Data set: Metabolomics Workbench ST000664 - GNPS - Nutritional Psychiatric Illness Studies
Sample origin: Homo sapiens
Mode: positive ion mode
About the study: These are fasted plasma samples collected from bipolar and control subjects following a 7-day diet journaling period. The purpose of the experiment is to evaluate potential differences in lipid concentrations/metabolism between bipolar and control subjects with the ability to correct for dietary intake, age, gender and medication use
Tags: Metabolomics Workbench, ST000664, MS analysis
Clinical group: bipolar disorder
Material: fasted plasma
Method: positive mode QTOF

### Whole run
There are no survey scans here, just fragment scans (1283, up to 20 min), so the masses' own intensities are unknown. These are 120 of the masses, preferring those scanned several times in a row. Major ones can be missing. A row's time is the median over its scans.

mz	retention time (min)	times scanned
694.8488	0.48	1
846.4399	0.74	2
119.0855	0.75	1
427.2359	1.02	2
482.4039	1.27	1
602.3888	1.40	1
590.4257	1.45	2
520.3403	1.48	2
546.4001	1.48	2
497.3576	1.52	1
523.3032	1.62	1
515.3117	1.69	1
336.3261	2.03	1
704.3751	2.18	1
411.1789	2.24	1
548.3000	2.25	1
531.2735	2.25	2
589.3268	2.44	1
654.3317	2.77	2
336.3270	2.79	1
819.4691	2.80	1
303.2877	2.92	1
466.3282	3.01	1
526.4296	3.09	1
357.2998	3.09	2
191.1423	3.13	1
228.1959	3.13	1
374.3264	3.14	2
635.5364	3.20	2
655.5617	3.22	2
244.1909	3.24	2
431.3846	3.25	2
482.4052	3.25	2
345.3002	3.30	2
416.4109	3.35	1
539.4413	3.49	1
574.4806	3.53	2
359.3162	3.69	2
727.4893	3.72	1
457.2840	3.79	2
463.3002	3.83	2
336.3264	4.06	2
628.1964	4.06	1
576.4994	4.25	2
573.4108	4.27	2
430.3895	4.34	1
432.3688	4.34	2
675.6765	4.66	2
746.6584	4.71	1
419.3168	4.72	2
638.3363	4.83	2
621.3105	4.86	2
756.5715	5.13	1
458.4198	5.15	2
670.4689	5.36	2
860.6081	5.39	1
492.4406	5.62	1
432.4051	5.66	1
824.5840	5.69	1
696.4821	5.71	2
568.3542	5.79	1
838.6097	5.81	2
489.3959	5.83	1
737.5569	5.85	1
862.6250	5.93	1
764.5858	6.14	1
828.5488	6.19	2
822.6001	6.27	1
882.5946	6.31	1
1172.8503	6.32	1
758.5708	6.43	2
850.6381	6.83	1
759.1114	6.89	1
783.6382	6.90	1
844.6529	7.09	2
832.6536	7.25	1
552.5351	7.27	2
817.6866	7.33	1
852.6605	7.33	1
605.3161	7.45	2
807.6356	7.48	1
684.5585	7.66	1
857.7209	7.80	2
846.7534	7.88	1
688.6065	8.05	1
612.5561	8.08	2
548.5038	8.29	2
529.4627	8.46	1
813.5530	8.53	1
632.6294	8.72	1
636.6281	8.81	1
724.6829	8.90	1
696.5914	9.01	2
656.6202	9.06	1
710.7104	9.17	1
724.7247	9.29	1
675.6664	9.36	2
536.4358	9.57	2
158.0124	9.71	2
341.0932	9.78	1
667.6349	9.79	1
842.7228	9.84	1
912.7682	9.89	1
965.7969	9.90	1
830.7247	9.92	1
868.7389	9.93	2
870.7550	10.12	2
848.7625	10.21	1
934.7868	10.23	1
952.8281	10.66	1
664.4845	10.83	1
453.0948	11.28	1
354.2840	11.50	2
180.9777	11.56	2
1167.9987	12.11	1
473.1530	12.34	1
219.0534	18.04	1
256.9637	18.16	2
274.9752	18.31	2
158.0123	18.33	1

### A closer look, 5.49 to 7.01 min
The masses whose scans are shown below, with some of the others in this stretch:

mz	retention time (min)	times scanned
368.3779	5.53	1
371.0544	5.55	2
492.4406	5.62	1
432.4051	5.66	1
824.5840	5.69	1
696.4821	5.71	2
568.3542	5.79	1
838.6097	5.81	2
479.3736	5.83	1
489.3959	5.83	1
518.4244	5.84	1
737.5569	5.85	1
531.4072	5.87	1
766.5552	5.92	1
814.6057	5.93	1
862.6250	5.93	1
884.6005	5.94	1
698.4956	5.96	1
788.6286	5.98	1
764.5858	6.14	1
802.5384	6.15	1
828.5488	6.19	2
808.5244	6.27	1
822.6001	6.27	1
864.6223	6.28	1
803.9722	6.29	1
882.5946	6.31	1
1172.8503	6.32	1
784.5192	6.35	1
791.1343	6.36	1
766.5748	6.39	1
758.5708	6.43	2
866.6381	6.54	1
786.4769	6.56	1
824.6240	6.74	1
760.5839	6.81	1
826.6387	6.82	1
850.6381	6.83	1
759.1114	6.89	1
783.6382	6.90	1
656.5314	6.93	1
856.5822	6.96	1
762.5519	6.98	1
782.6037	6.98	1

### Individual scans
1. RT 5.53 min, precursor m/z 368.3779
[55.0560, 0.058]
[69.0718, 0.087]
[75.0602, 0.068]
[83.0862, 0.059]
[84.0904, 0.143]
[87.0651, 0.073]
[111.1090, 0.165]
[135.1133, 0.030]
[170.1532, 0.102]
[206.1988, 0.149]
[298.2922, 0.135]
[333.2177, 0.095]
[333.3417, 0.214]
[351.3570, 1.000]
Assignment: Precursor loses H2O + NH3 to 333.3417. Small ions: 83.0862 C6H11+. No confident formula. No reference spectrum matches.

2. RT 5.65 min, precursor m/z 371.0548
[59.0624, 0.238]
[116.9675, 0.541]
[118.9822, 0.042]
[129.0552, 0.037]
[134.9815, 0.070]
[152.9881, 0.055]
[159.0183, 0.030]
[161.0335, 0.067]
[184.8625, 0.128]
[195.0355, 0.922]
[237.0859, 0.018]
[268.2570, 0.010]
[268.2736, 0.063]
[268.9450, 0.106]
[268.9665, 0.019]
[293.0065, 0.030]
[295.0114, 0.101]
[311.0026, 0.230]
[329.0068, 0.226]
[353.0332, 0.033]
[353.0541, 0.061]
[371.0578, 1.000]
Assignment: Likely metal adduct ion. Estimated probability 0.78.

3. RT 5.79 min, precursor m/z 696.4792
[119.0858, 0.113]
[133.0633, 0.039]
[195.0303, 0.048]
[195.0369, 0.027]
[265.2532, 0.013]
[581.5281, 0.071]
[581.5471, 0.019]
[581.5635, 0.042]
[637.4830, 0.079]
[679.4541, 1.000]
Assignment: Precursor loses NH3 to 679.4541. Small ions: 119.0858 C9H11+. No confident formula. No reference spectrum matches.

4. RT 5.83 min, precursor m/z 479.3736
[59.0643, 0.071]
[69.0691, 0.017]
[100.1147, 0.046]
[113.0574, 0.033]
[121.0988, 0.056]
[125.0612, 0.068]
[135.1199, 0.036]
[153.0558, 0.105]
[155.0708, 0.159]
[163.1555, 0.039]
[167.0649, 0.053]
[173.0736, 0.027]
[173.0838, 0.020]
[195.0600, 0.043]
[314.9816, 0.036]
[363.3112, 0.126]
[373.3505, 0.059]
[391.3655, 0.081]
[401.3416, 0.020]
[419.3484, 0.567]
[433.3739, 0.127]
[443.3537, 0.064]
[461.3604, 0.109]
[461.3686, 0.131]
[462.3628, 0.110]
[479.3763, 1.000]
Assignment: Best ion formula, uncertain: C29H51O5+.

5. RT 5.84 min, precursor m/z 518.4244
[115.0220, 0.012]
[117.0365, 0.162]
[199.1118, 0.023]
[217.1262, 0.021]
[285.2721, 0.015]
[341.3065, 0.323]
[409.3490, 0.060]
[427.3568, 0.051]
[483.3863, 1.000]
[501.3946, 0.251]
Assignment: Precursor loses H2O + NH3 to 483.3863. Tentative formulas, best first: C32H56NO4+, score 0.45; C29H60NO4S+, score 0.45. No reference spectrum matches.

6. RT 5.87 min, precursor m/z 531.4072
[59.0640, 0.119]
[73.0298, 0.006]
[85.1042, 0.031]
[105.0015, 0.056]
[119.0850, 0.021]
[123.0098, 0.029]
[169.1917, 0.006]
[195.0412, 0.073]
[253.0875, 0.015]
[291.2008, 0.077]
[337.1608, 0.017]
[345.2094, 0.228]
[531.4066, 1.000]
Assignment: C30H59O5S+; most likely C30H58O5S as [M+H]+. No structure assigned. Estimated probability 0.87.
Assigned peaks:
- 531.4066 = precursor
- 345.2094 = C18H33O4S+
- 291.2008 = C15H31O3S+
- 119.0850 = C9H11+
- 105.0015 = C3H5O2S+
Candidates for C30H58O5S [M+H]+, with the chance of each:
- Didodecyl 3,3'-sulphinylbispropionate, CCCCCCCCCCCCOC(=O)CC[S+]([O-])CCC(=O)OCCCCCCCCCCCC (0.29)
- CCCCCCCCCCCCOC(=O)CCSCCC(=O)OCCCCCCC(O)CCCCC (0.07)
- CCCCCCCCCCCCOC(=O)CCSCC(O)C(=O)OCCCCCCCCCCCC (0.05)
- not listed (0.59)

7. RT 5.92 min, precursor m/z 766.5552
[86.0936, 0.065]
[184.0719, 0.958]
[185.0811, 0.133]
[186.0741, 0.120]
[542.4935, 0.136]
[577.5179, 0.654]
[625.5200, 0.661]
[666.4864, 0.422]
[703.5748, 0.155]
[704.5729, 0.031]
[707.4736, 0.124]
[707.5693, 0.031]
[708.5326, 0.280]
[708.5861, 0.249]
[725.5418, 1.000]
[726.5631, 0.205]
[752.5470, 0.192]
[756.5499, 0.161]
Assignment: Formula only (level 4): ion C40H81NO10P+; adduct uncertain.
Assigned peaks:
- 752.5470 = C39H79NO10P+
- 666.4864 = C38H69NO6P+
- 625.5200 = C34H74O7P+
- 577.5179 = C37H69O4+
- 185.0811 = C9H13O4+

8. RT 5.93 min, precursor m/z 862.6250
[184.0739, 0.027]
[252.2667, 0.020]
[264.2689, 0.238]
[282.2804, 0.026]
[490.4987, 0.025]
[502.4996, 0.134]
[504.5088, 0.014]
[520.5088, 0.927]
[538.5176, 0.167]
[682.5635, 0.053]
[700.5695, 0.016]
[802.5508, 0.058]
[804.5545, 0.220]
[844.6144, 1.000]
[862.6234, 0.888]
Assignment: Tentatively the lipid Hex2Cer 34:1;O2 (C46H87NO13, [M+H]+). Estimated probability 0.67.
Assigned peaks:
- 862.6234 = precursor
- 844.6144 = C46H86NO12+
- 804.5545 = C42H78NO13+
- 682.5635 = C40H76NO7+
- 538.5176 = C34H68NO3+
- 520.5088 = C34H66NO2+
- 502.4996 = C34H64NO+
- 264.2689 = C18H34N+

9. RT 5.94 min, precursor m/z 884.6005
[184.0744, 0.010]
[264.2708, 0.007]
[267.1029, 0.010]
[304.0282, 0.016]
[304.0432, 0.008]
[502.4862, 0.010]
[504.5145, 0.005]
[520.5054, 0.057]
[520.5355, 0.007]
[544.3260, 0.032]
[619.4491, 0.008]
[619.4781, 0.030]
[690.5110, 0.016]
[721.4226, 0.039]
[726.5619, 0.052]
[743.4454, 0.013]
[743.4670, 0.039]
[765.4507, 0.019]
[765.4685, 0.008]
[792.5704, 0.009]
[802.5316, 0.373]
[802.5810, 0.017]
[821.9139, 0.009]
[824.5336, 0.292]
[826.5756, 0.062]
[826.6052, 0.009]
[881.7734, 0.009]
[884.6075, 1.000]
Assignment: Appears at about the same time as scan 8, and together they fit one molecule, C46H87NO13, as [M+H]+ there and [M+Na]+ here. Tentatively the lipid Hex2Cer 34:1;O2 (C46H87NO13, [M+Na]+). This ion alone may not settle the call. Estimated probability 0.57.
Assigned peaks:
- 884.6075 = precursor
- 690.5110 = C35H73NNaO10+
- 619.4781 = C34H67O9+
- 520.5054 = C32H67NNaO2+
- 304.0282 = C8H11NNaO10+

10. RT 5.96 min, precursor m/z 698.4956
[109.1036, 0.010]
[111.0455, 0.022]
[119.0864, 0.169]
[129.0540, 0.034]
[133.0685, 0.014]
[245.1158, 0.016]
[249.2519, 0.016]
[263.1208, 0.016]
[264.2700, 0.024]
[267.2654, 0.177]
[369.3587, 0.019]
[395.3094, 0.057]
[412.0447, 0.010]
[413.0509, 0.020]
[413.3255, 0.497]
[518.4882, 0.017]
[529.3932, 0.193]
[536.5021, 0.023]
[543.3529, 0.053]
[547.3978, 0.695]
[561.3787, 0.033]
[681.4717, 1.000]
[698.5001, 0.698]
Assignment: Best ion formula, uncertain: C42H68NO7+. Estimated probability 0.64.
Assigned peaks:
- 698.5001 = precursor
- 681.4717 = C42H65O7+
- 547.3978 = C33H55O6+
- 529.3932 = C33H53O5+
- 413.3255 = C24H45O5+
- 119.0864 = C9H11+
Candidates for C42H64O7 [M+NH4]+, with the chance of each:
- CCCCCCCCCCCCCCCCCC(=O)OCC(O)C1OC(c2ccc(C)c(C)c2)OC2COC(c3ccc(C)c(C)c3)OC21 (0.23)
- not listed (0.77)

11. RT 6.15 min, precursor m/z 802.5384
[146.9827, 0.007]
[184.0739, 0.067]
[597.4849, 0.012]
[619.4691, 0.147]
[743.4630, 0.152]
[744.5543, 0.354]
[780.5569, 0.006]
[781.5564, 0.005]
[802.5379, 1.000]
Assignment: Best ion formula, uncertain: C46H77NO8P+. Estimated probability 0.62.
Assigned peaks:
- 802.5379 = precursor
- 743.4630 = C43H68O8P+
- 184.0739 = C5H15NO4P+

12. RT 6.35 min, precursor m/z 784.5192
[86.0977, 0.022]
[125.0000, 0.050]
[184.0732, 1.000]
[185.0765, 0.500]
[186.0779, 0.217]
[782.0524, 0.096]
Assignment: Tentatively the lipid PC 34:5;O2 (C42H74NO10P, [M+H]+). Estimated probability 0.60.
Assigned peaks:
- 184.0732 = C5H15NO4P+
- 125.0000 = C2H6O4P+

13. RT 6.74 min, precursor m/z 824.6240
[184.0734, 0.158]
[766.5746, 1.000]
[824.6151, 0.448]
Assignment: Best ion formula, uncertain: C47H87NO8P+. This scan alone may not settle the call. Estimated probability 0.67.
Assigned peaks:
- 824.6151 = precursor
- 766.5746 = C44H81NO7P+
- 184.0734 = C5H15NO4P+

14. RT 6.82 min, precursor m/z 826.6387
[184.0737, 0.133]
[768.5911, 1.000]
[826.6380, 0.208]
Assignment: Best ion formula, uncertain: C47H89NO8P+.
Assigned peaks:
- 826.6380 = precursor
- 768.5911 = C44H83NO7P+
- 184.0737 = C5H15NO4P+

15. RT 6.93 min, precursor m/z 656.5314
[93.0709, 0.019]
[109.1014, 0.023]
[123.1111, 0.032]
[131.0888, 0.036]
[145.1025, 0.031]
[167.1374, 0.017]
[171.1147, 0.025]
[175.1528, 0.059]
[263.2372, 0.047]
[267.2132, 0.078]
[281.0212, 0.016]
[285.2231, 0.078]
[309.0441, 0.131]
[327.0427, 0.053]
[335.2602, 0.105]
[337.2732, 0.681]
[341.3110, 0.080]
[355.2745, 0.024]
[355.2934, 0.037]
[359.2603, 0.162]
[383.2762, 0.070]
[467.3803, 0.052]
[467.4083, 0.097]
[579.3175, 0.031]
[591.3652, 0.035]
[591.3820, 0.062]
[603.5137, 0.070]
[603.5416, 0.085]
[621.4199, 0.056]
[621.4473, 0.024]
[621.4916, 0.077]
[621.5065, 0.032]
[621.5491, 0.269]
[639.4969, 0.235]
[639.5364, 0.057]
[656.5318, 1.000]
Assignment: Best ion formula, uncertain: C34H74NO10+. This spectrum alone may not be enough to confirm it. Estimated probability 0.61.
Assigned peaks:
- 656.5318 = precursor
- 621.4916 = C34H69O9+
- 359.2603 = C23H35O3+
- 337.2732 = C21H37O3+
- 335.2602 = C21H35O3+
- 285.2231 = C20H29O+
- 267.2132 = C20H27+
- 263.2372 = C18H31O+
- 145.1025 = C11H13+
Candidates for C34H70O10 [M+NH4]+, with the chance of each:
- CCCCCCCCCCOCC(C)OCC(C)OCC(C)OCC(C)OCC(C)OCC(C)OCCOCCOCCO (in silico) (0.12)
- not listed (0.88)

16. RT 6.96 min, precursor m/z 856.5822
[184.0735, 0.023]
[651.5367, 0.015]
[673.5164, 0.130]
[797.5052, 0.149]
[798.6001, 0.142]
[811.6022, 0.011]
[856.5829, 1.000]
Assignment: The ion is C48H84NNaO8P+.

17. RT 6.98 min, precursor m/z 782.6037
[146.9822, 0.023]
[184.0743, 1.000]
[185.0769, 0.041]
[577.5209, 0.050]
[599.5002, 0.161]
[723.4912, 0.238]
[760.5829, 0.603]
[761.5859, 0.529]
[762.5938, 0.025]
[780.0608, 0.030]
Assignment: Best ion formula, uncertain: C45H85NO7P+.

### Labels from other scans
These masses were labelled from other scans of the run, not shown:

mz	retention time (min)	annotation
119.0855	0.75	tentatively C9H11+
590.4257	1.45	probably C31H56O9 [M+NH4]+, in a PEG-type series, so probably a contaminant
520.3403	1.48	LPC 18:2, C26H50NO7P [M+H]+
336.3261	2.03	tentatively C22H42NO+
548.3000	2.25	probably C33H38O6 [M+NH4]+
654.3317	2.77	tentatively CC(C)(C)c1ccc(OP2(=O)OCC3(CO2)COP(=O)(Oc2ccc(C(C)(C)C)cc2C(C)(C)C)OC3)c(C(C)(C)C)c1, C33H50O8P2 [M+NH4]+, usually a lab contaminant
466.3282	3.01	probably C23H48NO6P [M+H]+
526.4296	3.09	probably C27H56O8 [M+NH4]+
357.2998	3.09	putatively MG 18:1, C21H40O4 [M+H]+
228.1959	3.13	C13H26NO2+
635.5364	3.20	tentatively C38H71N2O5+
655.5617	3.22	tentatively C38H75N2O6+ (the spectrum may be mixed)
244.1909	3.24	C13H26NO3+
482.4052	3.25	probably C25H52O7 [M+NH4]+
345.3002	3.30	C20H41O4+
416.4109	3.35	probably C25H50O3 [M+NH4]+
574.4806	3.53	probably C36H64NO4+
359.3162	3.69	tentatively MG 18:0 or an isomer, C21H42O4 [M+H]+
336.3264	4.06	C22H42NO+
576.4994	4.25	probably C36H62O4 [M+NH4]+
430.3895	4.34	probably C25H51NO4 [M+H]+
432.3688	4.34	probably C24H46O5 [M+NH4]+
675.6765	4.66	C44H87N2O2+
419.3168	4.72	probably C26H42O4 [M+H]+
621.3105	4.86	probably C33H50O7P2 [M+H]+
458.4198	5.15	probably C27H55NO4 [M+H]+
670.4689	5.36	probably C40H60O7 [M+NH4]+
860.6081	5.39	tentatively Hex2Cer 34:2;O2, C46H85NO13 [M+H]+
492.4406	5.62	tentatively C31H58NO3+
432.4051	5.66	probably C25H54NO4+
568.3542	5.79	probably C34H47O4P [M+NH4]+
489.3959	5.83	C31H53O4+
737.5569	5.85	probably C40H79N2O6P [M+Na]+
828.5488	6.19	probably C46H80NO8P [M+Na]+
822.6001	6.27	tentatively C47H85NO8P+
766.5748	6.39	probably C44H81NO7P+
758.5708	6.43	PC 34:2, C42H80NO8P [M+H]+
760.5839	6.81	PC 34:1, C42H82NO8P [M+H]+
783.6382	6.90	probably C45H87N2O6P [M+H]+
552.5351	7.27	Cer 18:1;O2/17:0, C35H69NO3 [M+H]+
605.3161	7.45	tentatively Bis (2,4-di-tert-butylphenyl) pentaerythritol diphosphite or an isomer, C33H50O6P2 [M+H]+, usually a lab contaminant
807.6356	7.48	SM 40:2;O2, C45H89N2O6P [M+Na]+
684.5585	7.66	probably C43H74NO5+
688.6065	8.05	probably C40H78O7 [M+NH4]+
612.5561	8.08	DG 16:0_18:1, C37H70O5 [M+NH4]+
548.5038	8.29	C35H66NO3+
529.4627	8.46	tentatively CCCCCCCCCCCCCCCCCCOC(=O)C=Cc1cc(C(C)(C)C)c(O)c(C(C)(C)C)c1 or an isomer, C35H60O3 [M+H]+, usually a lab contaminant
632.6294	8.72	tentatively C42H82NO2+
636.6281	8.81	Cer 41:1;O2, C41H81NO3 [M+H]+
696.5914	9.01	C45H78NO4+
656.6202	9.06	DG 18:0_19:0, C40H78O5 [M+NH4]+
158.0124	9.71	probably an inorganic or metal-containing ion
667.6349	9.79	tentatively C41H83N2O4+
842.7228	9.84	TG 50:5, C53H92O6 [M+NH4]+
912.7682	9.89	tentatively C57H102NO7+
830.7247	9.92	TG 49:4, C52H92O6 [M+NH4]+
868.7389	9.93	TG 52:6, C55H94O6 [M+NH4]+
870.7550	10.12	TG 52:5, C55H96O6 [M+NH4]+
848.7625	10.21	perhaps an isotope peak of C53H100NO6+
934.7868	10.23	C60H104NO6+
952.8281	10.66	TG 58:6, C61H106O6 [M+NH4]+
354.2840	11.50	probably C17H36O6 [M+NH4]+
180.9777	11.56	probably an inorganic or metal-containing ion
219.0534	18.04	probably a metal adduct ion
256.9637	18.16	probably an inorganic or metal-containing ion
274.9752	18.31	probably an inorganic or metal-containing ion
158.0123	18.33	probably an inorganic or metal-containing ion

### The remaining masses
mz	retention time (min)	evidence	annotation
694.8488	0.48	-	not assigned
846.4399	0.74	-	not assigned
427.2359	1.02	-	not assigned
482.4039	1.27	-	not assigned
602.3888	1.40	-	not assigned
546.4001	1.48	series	likely an ethoxylated polymer, in a series with steps of C2H4O
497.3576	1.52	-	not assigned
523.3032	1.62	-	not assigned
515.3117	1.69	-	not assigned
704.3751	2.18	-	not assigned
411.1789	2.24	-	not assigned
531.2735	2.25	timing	probably [M+H]+ of the molecule that gives 548.3000 (C33H38O6)
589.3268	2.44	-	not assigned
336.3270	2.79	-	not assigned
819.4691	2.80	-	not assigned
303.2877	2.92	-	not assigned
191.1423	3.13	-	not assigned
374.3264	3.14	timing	probably [M+NH4]+ of the molecule that gives 357.2998 (putatively MG 18:1)
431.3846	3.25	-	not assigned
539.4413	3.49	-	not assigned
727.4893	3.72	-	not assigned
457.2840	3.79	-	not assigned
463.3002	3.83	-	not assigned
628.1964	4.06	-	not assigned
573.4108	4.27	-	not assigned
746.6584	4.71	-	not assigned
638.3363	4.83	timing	probably [M+NH4]+ of the molecule that gives 621.3105 (C33H50O7P2)
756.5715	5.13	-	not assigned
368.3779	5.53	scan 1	not assigned
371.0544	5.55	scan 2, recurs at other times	probably a metal adduct ion (perhaps background, or a peak's tail)
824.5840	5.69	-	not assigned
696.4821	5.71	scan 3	not assigned
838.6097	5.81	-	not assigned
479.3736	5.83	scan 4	tentatively C29H51O5+
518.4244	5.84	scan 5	not assigned
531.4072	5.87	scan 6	probably C30H58O5S [M+H]+
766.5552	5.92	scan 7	C40H81NO10P+
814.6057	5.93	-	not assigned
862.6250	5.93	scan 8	tentatively Hex2Cer 34:1;O2, C46H87NO13 [M+H]+
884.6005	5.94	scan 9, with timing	probably [M+Na]+ of the molecule that gives 862.6250 (tentatively Hex2Cer 34:1;O2)
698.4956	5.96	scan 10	tentatively C42H68NO7+
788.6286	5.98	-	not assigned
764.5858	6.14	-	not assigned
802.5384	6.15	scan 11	tentatively C46H77NO8P+
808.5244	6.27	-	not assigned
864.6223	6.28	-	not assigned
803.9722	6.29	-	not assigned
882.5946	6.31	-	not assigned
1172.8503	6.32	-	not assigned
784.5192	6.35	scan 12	tentatively PC 34:5;O2, C42H74NO10P [M+H]+
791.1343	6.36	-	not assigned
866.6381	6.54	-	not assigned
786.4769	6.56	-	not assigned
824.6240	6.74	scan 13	tentatively C47H87NO8P+
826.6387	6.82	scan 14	tentatively C47H89NO8P+
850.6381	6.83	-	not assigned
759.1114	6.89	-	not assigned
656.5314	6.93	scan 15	tentatively C34H74NO10+
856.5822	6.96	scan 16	probably C48H84NNaO8P+
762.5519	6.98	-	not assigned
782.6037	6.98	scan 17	tentatively C45H85NO7P+
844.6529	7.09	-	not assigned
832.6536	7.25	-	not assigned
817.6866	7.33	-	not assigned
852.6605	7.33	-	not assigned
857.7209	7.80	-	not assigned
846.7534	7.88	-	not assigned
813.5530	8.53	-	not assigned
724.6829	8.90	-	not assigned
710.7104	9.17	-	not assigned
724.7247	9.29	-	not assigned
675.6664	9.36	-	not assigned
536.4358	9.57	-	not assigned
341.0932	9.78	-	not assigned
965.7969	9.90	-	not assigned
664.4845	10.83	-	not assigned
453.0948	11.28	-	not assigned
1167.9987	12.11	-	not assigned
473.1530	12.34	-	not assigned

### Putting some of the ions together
- At 2.25 min, 2 masses probably come from one molecule, C33H38O6: 548.3000 [M+NH4]+ and 531.2735 [M+H]+.
- At 3.09 min, 2 masses probably come from one molecule, putatively MG 18:1 (C21H40O4): 357.2998 [M+H]+ and 374.3264 [M+NH4]+.
- At 4.86 min, 2 masses probably come from one molecule, C33H50O7P2: 621.3105 [M+H]+ and 638.3363 [M+NH4]+.
- At 5.93 min, 2 masses probably come from one molecule, tentatively Hex2Cer 34:1;O2 (C46H87NO13): 862.6250 [M+H]+ and 884.6005 [M+Na]+.